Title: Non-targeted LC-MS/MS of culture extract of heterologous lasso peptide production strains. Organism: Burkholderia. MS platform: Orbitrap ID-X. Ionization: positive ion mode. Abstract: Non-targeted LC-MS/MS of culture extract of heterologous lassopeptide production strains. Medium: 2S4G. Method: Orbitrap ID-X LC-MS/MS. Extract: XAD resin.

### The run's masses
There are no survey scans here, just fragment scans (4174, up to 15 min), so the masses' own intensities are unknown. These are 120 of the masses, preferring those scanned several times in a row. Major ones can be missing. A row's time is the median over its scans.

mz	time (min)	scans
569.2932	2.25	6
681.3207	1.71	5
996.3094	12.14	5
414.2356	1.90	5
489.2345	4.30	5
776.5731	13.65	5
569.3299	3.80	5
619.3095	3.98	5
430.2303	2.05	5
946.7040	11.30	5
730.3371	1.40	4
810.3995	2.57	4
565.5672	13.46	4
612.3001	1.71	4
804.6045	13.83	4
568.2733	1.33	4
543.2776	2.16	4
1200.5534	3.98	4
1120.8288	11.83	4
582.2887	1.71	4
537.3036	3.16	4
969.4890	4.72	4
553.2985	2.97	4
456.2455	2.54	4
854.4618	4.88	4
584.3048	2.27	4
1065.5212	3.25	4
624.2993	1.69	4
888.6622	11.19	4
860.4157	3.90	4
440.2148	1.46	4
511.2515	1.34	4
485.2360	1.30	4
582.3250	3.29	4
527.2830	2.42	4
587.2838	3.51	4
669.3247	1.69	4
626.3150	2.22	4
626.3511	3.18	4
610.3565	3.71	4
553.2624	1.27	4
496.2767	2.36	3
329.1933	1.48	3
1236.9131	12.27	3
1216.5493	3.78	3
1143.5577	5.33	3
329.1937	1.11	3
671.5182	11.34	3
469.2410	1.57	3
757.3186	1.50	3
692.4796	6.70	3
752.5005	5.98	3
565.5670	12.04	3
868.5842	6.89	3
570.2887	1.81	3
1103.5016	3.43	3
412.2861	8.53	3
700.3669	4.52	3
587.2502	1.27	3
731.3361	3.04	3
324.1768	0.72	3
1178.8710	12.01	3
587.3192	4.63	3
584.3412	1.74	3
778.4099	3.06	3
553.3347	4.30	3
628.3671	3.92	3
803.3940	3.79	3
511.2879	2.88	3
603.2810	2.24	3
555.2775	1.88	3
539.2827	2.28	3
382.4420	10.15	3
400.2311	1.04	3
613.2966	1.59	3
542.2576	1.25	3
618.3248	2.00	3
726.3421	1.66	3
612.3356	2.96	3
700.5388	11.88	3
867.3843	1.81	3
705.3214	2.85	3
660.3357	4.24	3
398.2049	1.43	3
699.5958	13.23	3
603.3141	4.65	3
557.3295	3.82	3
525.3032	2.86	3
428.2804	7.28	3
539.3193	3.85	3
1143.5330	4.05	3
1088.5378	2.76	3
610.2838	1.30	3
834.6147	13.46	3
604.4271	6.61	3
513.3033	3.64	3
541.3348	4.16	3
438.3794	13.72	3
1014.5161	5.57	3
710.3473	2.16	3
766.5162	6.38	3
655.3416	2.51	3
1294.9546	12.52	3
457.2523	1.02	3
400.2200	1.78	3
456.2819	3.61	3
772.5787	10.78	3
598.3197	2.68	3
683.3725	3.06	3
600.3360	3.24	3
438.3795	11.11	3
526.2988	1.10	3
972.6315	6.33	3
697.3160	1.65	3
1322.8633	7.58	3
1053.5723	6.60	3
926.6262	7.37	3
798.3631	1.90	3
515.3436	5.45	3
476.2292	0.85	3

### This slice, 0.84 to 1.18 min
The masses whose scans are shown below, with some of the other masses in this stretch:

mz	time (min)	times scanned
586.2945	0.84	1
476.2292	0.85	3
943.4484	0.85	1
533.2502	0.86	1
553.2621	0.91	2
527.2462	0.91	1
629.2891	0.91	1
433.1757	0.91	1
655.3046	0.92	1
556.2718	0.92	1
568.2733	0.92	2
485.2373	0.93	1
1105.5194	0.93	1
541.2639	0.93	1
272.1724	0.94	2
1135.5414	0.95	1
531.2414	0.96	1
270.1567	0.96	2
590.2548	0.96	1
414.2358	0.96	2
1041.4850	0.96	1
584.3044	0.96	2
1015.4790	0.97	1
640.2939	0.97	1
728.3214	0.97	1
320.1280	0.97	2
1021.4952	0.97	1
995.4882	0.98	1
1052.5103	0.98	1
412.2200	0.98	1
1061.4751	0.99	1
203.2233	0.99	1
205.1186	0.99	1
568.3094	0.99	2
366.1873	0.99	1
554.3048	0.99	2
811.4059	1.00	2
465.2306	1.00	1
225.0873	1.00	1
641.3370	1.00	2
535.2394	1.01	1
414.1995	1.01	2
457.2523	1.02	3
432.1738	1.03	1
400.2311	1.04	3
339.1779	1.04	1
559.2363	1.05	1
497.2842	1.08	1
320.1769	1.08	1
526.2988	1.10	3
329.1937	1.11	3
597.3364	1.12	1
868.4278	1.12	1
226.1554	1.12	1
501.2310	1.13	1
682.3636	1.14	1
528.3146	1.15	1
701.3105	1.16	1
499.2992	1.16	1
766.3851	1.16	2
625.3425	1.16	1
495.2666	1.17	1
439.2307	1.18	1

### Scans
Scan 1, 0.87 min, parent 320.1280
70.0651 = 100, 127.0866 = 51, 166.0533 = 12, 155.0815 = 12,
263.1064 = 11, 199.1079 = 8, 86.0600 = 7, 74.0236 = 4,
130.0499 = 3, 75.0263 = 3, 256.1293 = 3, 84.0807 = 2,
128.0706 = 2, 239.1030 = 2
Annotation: Ion C12H22N3O5S+, likely [M+H]+ of C12H21N3O5S; structure open. Class: Polypeptides.
Possible structures for C12H21N3O5S [M+H]+ (probability):
- CS(=O)CCC(NC(=O)C1CCCN1C(=O)CN)C(=O)O (in silico), p=22%
- none of these, p=78%
Peaks:
- m/z 70.0651 C4H8N+
- m/z 86.0600 C4H8NO+
- m/z 166.0533 C5H12NO3S+ (C7H10N2O2 lost)
- m/z 199.1079 C9H15N2O3+ (C3H7NO2S lost)
- m/z 263.1064 C10H19N2O4S+ (C2H3NO lost)

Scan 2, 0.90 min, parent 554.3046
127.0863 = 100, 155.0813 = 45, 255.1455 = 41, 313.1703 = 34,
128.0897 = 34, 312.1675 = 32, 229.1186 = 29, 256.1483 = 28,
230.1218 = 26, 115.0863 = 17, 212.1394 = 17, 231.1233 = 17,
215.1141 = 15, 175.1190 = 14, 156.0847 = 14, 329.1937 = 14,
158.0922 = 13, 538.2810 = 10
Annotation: Tentatively CC(NC(=O)C1CCCN1C(=O)CN)C(=O)NCC(=O)N1CCCC1C(=O)NC(CCCN=C(N)N)C(=O)O or a related isomer (C23H39N9O7, [M+H]+). Class: Polypeptides.
Possible structures for C23H39N9O7 [M+H]+ (probability):
- CC(NC(=O)C1CCCN1C(=O)CN)C(=O)NCC(=O)N1CCCC1C(=O)NC(CCCN=C(N)N)C(=O)O, p=15%
- none of these, p=85%
Peaks:
- m/z 115.0863 C5H11N2O+
- m/z 158.0922 C6H12N3O2+
- m/z 175.1190 C6H15N4O2+
- m/z 212.1394 C10H18N3O2+
- m/z 215.1141 C8H15N4O3+
- m/z 229.1186 C10H17N2O4+
- m/z 255.1455 C11H19N4O3+
- m/z 312.1675 C13H22N5O4+
- m/z 329.1937 C13H25N6O4+

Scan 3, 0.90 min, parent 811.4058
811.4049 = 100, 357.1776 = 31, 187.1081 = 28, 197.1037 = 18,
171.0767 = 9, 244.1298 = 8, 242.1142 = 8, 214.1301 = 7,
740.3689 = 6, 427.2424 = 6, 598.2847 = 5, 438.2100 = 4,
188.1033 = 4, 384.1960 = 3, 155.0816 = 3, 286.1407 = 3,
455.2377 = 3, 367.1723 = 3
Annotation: Small ions: 171.0767 C7H11N2O3+.

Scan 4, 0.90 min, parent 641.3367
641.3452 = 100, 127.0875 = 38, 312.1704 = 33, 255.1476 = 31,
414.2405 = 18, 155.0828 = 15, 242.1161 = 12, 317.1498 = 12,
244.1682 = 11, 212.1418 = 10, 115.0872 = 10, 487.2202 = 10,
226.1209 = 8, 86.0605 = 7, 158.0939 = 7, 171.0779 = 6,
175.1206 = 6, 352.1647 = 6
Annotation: Small ions: 115.0872 C5H11N2O+, 86.0605 C4H8NO+.

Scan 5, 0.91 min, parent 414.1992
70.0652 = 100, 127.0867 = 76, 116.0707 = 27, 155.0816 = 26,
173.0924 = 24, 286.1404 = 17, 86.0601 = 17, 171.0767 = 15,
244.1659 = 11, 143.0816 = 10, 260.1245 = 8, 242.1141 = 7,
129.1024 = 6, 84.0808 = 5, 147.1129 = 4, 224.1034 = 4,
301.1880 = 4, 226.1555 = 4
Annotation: Ion C17H28N5O7+, likely [M+H]+ of C17H27N5O7; structure open. Class: Polypeptides.
Possible structures for C17H27N5O7 [M+H]+ (probability):
- CC(NC(=O)CNC(=O)C1CC(O)CN1C(=O)C1CCCN1C(=O)CN)C(=O)O (in silico), p=14%
- none of these, p=86%
Peaks:
- m/z 70.0652 C4H8N+
- m/z 84.0808 C5H10N+
- m/z 86.0601 C4H8NO+
- m/z 116.0707 C5H10NO2+
- m/z 129.1024 C6H13N2O+
- m/z 143.0816 C6H11N2O2+
- m/z 171.0767 C7H11N2O3+
- m/z 173.0924 C7H13N2O3+
- m/z 242.1141 C10H16N3O4+ (C7H12N2O3 lost)
- m/z 244.1659 C11H22N3O3+ (C6H6N2O4 lost)
- m/z 260.1245 C10H18N3O5+ (C7H10N2O2 lost)
- m/z 286.1404 C12H20N3O5+ (C5H8N2O2 lost)

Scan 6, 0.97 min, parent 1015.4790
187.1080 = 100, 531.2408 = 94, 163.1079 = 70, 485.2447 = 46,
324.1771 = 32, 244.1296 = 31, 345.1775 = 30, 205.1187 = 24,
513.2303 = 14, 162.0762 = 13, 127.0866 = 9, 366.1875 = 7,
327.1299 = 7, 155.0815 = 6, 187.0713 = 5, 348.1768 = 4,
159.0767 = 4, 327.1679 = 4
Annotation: Small ions: 163.1079 C6H15N2O3+, 162.0762 C6H12NO4+.

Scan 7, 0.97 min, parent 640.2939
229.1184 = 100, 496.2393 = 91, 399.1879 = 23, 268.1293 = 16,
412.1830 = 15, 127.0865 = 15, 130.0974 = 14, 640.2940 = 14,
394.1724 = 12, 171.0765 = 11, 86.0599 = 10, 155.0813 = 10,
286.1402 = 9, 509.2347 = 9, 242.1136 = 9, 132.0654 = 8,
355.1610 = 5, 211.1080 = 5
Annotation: Ion C27H42N7O11+, likely [M+H]+ of C27H41N7O11; structure open.
Peaks:
- m/z 86.0599 C4H8NO+
- m/z 130.0974 C5H12N3O+
- m/z 132.0654 C5H10NO3+
- m/z 171.0765 C7H11N2O3+
- m/z 211.1080 C10H15N2O3+
- m/z 229.1184 C10H17N2O4+
- m/z 242.1136 C10H16N3O4+
- m/z 268.1293 C12H18N3O4+
- m/z 496.2393 C22H34N5O8+ (C5H8N2O3 lost)
- m/z 509.2347 C22H33N6O8+ (C5H9NO3 lost)
- m/z 640.2940 C27H42N7O11+ (precursor)

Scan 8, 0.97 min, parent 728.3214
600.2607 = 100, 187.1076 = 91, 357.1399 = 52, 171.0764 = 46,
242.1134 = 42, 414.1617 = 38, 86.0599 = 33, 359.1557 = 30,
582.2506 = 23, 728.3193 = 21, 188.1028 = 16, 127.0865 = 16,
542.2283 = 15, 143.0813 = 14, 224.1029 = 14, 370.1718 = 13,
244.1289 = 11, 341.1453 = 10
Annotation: Small ions: 171.0764 C7H11N2O3+, 143.0813 C6H11N2O2+, 86.0599 C4H8NO+.

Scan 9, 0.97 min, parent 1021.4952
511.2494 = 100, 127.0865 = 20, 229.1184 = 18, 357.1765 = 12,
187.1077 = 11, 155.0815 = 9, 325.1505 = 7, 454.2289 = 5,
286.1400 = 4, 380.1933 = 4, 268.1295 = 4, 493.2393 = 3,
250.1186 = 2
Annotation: Ion C44H69N12O16+, likely [2M+H]+ of C22H34N6O8; structure open. Class: Polypeptides. This ion alone may not settle the call.
Peaks:
- m/z 187.1077 C8H15N2O3+
- m/z 229.1184 C10H17N2O4+

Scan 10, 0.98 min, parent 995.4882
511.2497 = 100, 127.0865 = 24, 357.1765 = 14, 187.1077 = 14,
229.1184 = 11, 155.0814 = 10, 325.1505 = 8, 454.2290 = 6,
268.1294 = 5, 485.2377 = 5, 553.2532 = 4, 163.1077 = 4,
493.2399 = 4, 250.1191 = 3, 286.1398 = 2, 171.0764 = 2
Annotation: No annotation.

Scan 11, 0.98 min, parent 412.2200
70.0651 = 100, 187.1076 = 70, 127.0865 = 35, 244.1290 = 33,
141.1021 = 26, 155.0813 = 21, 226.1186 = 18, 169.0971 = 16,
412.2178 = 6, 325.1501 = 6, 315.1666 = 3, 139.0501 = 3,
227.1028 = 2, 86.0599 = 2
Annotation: Ion C18H30N5O6+, likely [M+H]+ of C18H29N5O6; structure open. Class: Polypeptides.
Possible structures for C18H29N5O6 [M+H]+ (probability):
- CC(NC(=O)C1CCCN1C(=O)CNC(=O)C(C)NC(=O)C1CCCN1)C(=O)O (in silico), p=14%
- none of these, p=86%
Peaks:
- m/z 70.0651 C4H8N+
- m/z 141.1021 C7H13N2O+
- m/z 169.0971 C8H13N2O2+
- m/z 187.1076 C8H15N2O3+
- m/z 226.1186 C10H16N3O3+ (C8H14N2O3 lost)
- m/z 244.1290 C10H18N3O4+ (C8H12N2O2 lost)
- m/z 325.1501 C14H21N4O5+ (C4H9NO lost)
- m/z 412.2178 C18H30N5O6+ (precursor)

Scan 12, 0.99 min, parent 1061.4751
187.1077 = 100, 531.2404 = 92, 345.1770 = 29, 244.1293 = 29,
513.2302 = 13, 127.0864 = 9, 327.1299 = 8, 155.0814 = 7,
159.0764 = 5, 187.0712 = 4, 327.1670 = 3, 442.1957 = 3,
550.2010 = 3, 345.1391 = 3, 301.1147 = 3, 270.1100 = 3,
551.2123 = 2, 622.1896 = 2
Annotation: Ion C42H69N12O20+, likely [2M+H]+ of C21H34N6O10; structure open. Class: Polypeptides. This ion alone may not settle the call.
Peaks:
- m/z 159.0764 C6H11N2O3+
- m/z 187.0712 C7H11N2O4+
- m/z 187.1077 C8H15N2O3+
- m/z 244.1293 C10H18N3O4+

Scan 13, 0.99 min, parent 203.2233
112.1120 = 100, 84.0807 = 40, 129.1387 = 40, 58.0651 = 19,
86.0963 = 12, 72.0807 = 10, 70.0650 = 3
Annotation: C10H26N4, seen as [M+H]+. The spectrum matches Spermine, NCCCNCCCCNCCCN (MSI level 2). Belongs to Organic nitrogen compounds / Organonitrogen compounds.
Peaks:
- m/z 58.0651 C3H8N+ (C7H19N3 lost)
- m/z 70.0650 C4H8N+
- m/z 72.0807 C4H10N+ (C6H17N3 lost)
- m/z 84.0807 C5H10N+
- m/z 129.1387 C7H17N2+ (C3H10N2 lost)

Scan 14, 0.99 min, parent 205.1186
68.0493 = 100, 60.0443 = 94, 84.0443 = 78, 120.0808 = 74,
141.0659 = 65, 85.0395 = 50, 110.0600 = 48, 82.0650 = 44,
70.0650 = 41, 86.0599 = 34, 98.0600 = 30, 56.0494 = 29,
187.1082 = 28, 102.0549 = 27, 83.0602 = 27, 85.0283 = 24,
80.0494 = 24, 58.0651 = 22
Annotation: Composition C8H17N2O4+; not identified further.
Peaks:
- m/z 56.0494 C3H6N+ (C5H11NO4 lost)
- m/z 58.0651 C3H8N+ (C5H9NO4 lost)
- m/z 60.0443 C2H6NO+ (C6H11NO3 lost)
- m/z 68.0493 C4H6N+ (C4H11NO4 lost)
- m/z 70.0650 C4H8N+ (C4H9NO4 lost)
- m/z 80.0494 C5H6N+
- m/z 82.0650 C5H8N+ (C3H9NO4 lost)
- m/z 83.0602 C4H7N2+ (C4H10O4 lost)
- m/z 84.0443 C4H6NO+ (C4H11NO3 lost)
- m/z 85.0283 C4H5O2+ (C4H12N2O2 lost)
- m/z 85.0395 C3H5N2O+ (C5H12O3 lost)
- m/z 86.0599 C4H8NO+ (C4H9NO3 lost)
- m/z 98.0600 C5H8NO+ (C3H9NO3 lost)
- m/z 102.0549 C4H8NO2+ (C4H9NO2 lost)
- m/z 110.0600 C6H8NO+
- m/z 141.0659 C6H9N2O2+
- m/z 187.1082 C8H15N2O3+ (H2O lost)

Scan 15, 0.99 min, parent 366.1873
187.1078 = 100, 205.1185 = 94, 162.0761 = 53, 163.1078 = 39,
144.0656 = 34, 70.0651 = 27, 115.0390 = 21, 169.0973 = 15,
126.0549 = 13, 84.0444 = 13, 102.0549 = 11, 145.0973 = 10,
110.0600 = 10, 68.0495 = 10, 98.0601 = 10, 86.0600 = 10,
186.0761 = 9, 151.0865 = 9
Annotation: Ion C14H28N3O8+, likely [M+H]+ of C14H27N3O8; structure open. Class: Organooxygen compounds.
Peaks:
- m/z 68.0495 C4H6N+
- m/z 70.0651 C4H8N+
- m/z 84.0444 C4H6NO+
- m/z 86.0600 C4H8NO+
- m/z 98.0601 C5H8NO+
- m/z 102.0549 C4H8NO2+
- m/z 110.0600 C6H8NO+
- m/z 115.0390 C5H7O3+
- m/z 126.0549 C6H8NO2+
- m/z 144.0656 C6H10NO3+
- m/z 145.0973 C6H13N2O2+
- m/z 151.0865 C8H11N2O+
- m/z 162.0761 C6H12NO4+
- m/z 163.1078 C6H15N2O3+
- m/z 169.0973 C8H13N2O2+ (C6H15NO6 lost)
- m/z 186.0761 C8H12NO4+ (C6H16N2O4 lost)
- m/z 187.1078 C8H15N2O3+ (C6H13NO5 lost)
- m/z 205.1185 C8H17N2O4+ (C6H11NO4 lost)

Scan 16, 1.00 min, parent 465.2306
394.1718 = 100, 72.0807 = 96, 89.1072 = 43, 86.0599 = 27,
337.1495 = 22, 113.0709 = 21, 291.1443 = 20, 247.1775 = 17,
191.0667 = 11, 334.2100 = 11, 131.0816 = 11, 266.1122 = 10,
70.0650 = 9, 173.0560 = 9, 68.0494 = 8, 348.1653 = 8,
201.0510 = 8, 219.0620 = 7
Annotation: Ion C17H33N6O9+, likely [M+H]+ of C17H32N6O9; structure open. Class: Carboxylic acids and derivatives.
Possible structures for C17H32N6O9 [M+H]+ (probability):
- NCCCCNC(=O)C(CCCN(O)C=O)NC(=O)C(CO)NC(=O)C(N)C(O)C(=O)O (in silico), p=17%
- none of these, p=83%
Peaks:
- m/z 68.0494 C4H6N+
- m/z 70.0650 C4H8N+
- m/z 72.0807 C4H10N+
- m/z 86.0599 C4H8NO+
- m/z 89.1072 C4H13N2+
- m/z 113.0709 C5H9N2O+
- m/z 131.0816 C5H11N2O2+
- m/z 173.0560 C6H9N2O4+
- m/z 191.0667 C6H11N2O5+
- m/z 201.0510 C7H9N2O5+
- m/z 247.1775 C10H23N4O3+
- m/z 394.1718 C17H24N5O6+

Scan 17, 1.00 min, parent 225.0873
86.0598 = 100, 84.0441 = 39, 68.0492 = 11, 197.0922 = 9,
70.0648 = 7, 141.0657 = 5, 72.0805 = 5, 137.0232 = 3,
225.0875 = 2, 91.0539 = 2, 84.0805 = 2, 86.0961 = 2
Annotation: Composition C10H13N2O4+; not identified further. Class: Carboxylic acids and derivatives.
Possible structures (probability):
- O=C(O)CCC1NC(=O)C2CC(O)CN2C1=O as [M+H-H2O]+ (in silico), p=18%
- O=C1CC2C(=O)N3CC(O)CC3C(=O)N2C1 as [M+H]+, p=5%
- none of these, p=77%
Peaks:
- m/z 68.0492 C4H6N+ (C6H7NO4 lost)
- m/z 70.0648 C4H8N+ (C6H5NO4 lost)
- m/z 72.0805 C4H10N+ (C6H3NO4 lost)
- m/z 84.0441 C4H6NO+ (C6H7NO3 lost)
- m/z 86.0598 C4H8NO+ (C6H5NO3 lost)
- m/z 141.0657 C6H9N2O2+ (C4H4O2 lost)
- m/z 197.0922 C9H13N2O3+ (CO lost)
- m/z 225.0875 C10H13N2O4+ (precursor)

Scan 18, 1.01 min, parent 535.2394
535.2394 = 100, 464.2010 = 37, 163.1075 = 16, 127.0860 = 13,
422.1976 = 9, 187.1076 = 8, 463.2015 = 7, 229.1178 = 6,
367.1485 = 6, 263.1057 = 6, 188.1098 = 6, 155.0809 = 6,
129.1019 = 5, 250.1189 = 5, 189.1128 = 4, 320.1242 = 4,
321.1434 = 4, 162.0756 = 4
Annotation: Tentatively Enterostatin, CC(N)C(=O)N1CCCC1C(=O)NCC(=O)N1CCCC1C(=O)NC(CCCNC(=N)N)C(=O)O or a related isomer (C21H36N8O6, [M+K]+). Class: Polypeptides. This ion alone may not settle the call.
Peaks:
- m/z 129.1019 C6H13N2O+
- m/z 162.0756 C6H12NO4+
- m/z 163.1075 C6H15N2O3+
- m/z 464.2010 C18H31KN7O5+ (C3H5NO lost)
- m/z 535.2394 C21H36KN8O6+ (precursor)

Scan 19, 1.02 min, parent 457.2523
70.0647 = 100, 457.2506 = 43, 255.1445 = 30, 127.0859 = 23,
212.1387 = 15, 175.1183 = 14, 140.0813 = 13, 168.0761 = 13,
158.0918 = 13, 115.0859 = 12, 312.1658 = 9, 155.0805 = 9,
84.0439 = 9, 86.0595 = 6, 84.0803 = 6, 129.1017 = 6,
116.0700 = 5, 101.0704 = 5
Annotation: Ion C18H33N8O6+, likely [M+H]+ of C18H32N8O6; structure open. Class: Polypeptides.
Peaks:
- m/z 70.0647 C4H8N+
- m/z 84.0439 C4H6NO+
- m/z 84.0803 C5H10N+
- m/z 86.0595 C4H8NO+
- m/z 101.0704 C4H9N2O+
- m/z 115.0859 C5H11N2O+
- m/z 116.0700 C5H10NO2+
- m/z 129.1017 C6H13N2O+
- m/z 140.0813 C6H10N3O+
- m/z 158.0918 C6H12N3O2+
- m/z 168.0761 C7H10N3O2+
- m/z 175.1183 C6H15N4O2+
- m/z 212.1387 C10H18N3O2+
- m/z 255.1445 C11H19N4O3+
- m/z 457.2506 C18H33N8O6+ (precursor)

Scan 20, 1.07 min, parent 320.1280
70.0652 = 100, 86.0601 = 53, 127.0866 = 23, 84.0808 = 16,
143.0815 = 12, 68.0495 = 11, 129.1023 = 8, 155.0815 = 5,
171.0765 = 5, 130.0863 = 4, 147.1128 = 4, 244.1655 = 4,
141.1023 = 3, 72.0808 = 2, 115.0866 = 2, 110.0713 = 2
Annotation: Ion C12H22N3O5S+, likely [M+H]+ of C12H21N3O5S; structure open. Class: Carboxylic acids and derivatives.
Possible structures for C12H21N3O5S [M+H]+ (probability):
- Pro-Thr-Cys, CC(O)C(NC(=O)C1CCCN1)C(=O)NC(CS)C(=O)O, p=8%
- CS(=O)CCC(NC(=O)C1CCCN1C(=O)CN)C(=O)O (in silico), p=4%
- Pro-Cys-Thr, CC(O)C(NC(=O)C(CS)NC(=O)C1CCCN1)C(=O)O, p=3%
- none of these, p=85%
Peaks:
- m/z 68.0495 C4H6N+
- m/z 70.0652 C4H8N+
- m/z 84.0808 C5H10N+
- m/z 86.0601 C4H8NO+
- m/z 129.1023 C6H13N2O+ (C6H9NO4S lost)
- m/z 130.0863 C6H12NO2+ (C6H10N2O3S lost)
- m/z 143.0815 C6H11N2O2+ (C6H11NO3S lost)
- m/z 147.1128 C6H15N2O2+ (C6H7NO3S lost)
- m/z 171.0765 C7H11N2O3+ (C5H11NO2S lost)

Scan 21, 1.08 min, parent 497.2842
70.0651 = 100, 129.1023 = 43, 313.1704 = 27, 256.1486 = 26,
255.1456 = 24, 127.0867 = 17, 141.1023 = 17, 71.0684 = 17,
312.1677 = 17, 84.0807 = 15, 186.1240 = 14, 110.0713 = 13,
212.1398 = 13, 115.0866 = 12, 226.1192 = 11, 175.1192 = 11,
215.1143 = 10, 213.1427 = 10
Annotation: Appears at about the same time as scan 18, and the two masses fit one molecule, C21H36N8O6, as [M+K]+ there and [M+H]+ here. Tentatively Enterostatin, CC(N)C(=O)N1CCCC1C(=O)NCC(=O)N1CCCC1C(=O)NC(CCCNC(=N)N)C(=O)O or a related isomer (C21H36N8O6, [M+H]+). Class: Polypeptides.
Peaks:
- m/z 70.0651 C4H8N+
- m/z 84.0807 C5H10N+
- m/z 110.0713 C5H8N3+
- m/z 115.0866 C5H11N2O+
- m/z 129.1023 C6H13N2O+
- m/z 141.1023 C7H13N2O+
- m/z 175.1192 C6H15N4O2+
- m/z 186.1240 C8H16N3O2+
- m/z 212.1398 C10H18N3O2+
- m/z 215.1143 C8H15N4O3+
- m/z 226.1192 C10H16N3O3+
- m/z 255.1456 C11H19N4O3+
- m/z 312.1677 C13H22N5O4+ (C8H15N3O2 lost)

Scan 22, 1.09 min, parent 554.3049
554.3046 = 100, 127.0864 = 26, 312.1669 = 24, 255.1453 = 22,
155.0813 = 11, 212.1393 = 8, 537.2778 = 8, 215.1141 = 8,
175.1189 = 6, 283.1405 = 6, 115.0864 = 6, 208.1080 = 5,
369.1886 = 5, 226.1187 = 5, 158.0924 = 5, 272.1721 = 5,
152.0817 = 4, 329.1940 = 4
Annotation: Tentatively CC(NC(=O)C1CCCN1C(=O)CN)C(=O)NCC(=O)N1CCCC1C(=O)NC(CCCN=C(N)N)C(=O)O or a related isomer (C23H39N9O7, [M+H]+). Class: Polypeptides.
Possible structures for C23H39N9O7 [M+H]+ (probability):
- CC(NC(=O)C1CCCN1C(=O)CN)C(=O)NCC(=O)N1CCCC1C(=O)NC(CCCN=C(N)N)C(=O)O, p=15%
- none of these, p=85%
Peaks:
- m/z 115.0864 C5H11N2O+
- m/z 152.0817 C7H10N3O+
- m/z 158.0924 C6H12N3O2+
- m/z 175.1189 C6H15N4O2+
- m/z 208.1080 C10H14N3O2+
- m/z 212.1393 C10H18N3O2+
- m/z 215.1141 C8H15N4O3+
- m/z 226.1187 C10H16N3O3+
- m/z 255.1453 C11H19N4O3+
- m/z 272.1721 C11H22N5O3+
- m/z 312.1669 C13H22N5O4+
- m/z 329.1940 C13H25N6O4+
- m/z 369.1886 C15H25N6O5+ (C8H15N3O2 lost)
- m/z 537.2778 C23H37N8O7+ (NH3 lost)
- m/z 554.3046 C23H40N9O7+ (precursor)

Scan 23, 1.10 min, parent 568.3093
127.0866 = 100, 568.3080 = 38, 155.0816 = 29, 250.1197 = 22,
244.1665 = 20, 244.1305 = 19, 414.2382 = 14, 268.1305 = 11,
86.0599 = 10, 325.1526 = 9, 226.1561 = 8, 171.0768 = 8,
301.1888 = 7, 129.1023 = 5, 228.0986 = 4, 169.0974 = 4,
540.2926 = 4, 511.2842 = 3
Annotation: Small ions: 171.0768 C7H11N2O3+, 86.0599 C4H8NO+.

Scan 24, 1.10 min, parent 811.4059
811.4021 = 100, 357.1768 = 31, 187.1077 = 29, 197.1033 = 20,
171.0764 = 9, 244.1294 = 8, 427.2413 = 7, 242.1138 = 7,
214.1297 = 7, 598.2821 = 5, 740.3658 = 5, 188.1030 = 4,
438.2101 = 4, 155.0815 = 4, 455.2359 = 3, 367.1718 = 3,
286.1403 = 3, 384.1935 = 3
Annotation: Small ions: 171.0764 C7H11N2O3+.

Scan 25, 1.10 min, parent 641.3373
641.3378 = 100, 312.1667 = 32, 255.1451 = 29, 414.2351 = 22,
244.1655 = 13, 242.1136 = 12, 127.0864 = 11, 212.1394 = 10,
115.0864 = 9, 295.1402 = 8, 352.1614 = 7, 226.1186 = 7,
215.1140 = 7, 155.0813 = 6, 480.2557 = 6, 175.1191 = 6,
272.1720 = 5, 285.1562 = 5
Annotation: Ion C26H45N10O9+, likely [M+H]+ of C26H44N10O9; structure open. Class: Polypeptides.
Peaks:
- m/z 115.0864 C5H11N2O+
- m/z 175.1191 C6H15N4O2+
- m/z 212.1394 C10H18N3O2+
- m/z 215.1140 C8H15N4O3+
- m/z 226.1186 C10H16N3O3+
- m/z 242.1136 C10H16N3O4+
- m/z 244.1655 C11H22N3O3+
- m/z 272.1720 C11H22N5O3+
- m/z 480.2557 C21H34N7O6+ (C5H11N3O3 lost)
- m/z 641.3378 C26H45N10O9+ (precursor)

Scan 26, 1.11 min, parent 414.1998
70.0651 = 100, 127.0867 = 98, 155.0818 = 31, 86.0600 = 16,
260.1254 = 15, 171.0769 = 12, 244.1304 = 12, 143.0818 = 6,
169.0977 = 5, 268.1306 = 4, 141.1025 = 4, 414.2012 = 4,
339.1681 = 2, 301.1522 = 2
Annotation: Ion C17H28N5O7+, likely [M+H]+ of C17H27N5O7; structure open. Class: Polypeptides.
Possible structures for C17H27N5O7 [M+H]+ (probability):
- CC(NC(=O)CNC(=O)C1CC(O)CN1C(=O)C1CCCN1C(=O)CN)C(=O)O (in silico), p=14%
- none of these, p=86%
Peaks:
- m/z 70.0651 C4H8N+
- m/z 86.0600 C4H8NO+
- m/z 141.1025 C7H13N2O+
- m/z 143.0818 C6H11N2O2+
- m/z 169.0977 C8H13N2O2+
- m/z 171.0769 C7H11N2O3+
- m/z 414.2012 C17H28N5O7+ (precursor)

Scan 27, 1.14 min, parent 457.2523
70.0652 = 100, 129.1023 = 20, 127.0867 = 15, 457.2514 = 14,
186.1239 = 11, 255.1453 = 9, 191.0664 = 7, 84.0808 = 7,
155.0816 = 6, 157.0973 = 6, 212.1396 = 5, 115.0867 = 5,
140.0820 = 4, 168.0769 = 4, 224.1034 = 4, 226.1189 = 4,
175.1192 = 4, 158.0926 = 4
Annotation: Best ion formula, uncertain: C18H33N8O6+.
Possible structures for C18H32N8O6 [M+H]+ (probability):
- Rigin, N=C(N)NCCCC(NC(=O)C1CCCN1C(=O)C(CCC(N)=O)NC(=O)CN)C(=O)O, p=10%
- none of these, p=90%
Peaks:
- m/z 70.0652 C4H8N+
- m/z 84.0808 C5H10N+
- m/z 115.0867 C5H11N2O+
- m/z 129.1023 C6H13N2O+
- m/z 140.0820 C6H10N3O+
- m/z 157.0973 C7H13N2O2+
- m/z 168.0769 C7H10N3O2+
- m/z 186.1239 C8H16N3O2+
- m/z 191.0664 C6H11N2O5+
- m/z 212.1396 C10H18N3O2+
- m/z 224.1034 C10H14N3O3+
- m/z 226.1189 C10H16N3O3+
- m/z 255.1453 C11H19N4O3+
- m/z 457.2514 C18H33N8O6+ (precursor)

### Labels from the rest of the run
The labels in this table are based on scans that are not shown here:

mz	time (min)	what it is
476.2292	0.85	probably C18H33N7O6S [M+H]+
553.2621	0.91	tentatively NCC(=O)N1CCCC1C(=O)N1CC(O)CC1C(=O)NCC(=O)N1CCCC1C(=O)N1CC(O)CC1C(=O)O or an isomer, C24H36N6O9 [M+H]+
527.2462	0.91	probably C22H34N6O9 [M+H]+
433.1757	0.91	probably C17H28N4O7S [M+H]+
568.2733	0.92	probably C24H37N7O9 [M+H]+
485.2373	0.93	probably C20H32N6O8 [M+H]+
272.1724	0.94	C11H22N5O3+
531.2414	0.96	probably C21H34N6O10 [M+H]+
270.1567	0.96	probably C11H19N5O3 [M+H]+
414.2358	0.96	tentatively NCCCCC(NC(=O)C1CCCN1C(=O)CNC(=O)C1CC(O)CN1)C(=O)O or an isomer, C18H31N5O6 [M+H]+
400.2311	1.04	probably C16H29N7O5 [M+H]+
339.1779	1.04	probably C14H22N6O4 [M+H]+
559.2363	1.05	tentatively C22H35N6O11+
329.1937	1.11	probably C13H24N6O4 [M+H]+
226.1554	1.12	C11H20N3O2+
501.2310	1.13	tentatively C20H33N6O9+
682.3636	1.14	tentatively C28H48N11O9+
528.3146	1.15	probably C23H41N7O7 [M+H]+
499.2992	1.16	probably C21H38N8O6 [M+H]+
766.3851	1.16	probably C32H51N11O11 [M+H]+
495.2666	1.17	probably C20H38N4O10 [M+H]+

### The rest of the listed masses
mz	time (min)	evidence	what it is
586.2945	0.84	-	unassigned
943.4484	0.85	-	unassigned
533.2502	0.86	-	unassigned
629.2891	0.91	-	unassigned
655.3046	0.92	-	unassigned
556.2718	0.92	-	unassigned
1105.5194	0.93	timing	probably [2M+H]+ of the molecule that gives 553.2621 (C24H36N6O9)
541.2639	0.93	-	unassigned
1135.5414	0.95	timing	probably [2M+H]+ of the molecule that gives 568.2733 (C24H37N7O9)
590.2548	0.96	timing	probably [M+Na]+ of the molecule that gives 568.2733 (C24H37N7O9)
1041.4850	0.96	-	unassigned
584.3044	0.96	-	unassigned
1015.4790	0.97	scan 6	unassigned
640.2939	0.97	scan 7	probably C27H41N7O11 [M+H]+
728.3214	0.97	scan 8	unassigned
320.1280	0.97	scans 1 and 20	probably C12H21N3O5S [M+H]+
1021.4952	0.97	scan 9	probably C22H34N6O8 [2M+H]+
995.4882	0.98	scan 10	unassigned
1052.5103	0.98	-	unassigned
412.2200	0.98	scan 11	probably C18H29N5O6 [M+H]+
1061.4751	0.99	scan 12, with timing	probably [2M+H]+ of the molecule that gives 531.2414 (C21H34N6O10)
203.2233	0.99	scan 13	putatively Spermine, C10H26N4 [M+H]+
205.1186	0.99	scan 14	C8H17N2O4+
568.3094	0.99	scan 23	unassigned
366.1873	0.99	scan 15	probably C14H27N3O8 [M+H]+
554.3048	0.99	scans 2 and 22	tentatively CC(NC(=O)C1CCCN1C(=O)CN)C(=O)NCC(=O)N1CCCC1C(=O)NC(CCCN=C(N)N)C(=O)O or an isomer, C23H39N9O7 [M+H]+
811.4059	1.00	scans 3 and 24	unassigned
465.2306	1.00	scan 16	probably C17H32N6O9 [M+H]+
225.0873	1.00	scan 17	C10H13N2O4+
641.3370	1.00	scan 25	probably C26H44N10O9 [M+H]+
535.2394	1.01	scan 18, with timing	probably [M+K]+ of the molecule that gives 497.2842 (tentatively Enterostatin or an isomer)
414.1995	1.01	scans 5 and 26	probably C17H27N5O7 [M+H]+
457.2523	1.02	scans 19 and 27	probably C18H32N8O6 [M+H]+
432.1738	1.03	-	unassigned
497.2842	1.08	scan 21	tentatively Enterostatin or an isomer, C21H36N8O6 [M+H]+
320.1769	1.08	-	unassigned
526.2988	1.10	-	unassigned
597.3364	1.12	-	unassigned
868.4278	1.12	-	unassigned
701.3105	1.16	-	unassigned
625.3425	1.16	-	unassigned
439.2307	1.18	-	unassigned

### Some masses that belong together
- At 0.91 min, 2 masses probably come from one molecule, tentatively NCC(=O)N1CCCC1C(=O)N1CC(O)CC1C(=O)NCC(=O)N1CCCC1C(=O)N1CC(O)CC1C(=O)O or an isomer (C24H36N6O9): 553.2621 [M+H]+ and 1105.5194 [2M+H]+.
- At 0.92 min, 3 masses probably come from one molecule, C24H37N7O9: 568.2733 [M+H]+, 590.2548 [M+Na]+ and 1135.5414 [2M+H]+.
- At 0.96 min, 2 masses probably come from one molecule, C21H34N6O10: 531.2414 [M+H]+ and 1061.4751 [2M+H]+.
- At 1.08 min, 2 masses probably come from one molecule, tentatively Enterostatin or an isomer (C21H36N8O6): 497.2842 [M+H]+ and 535.2394 [M+K]+.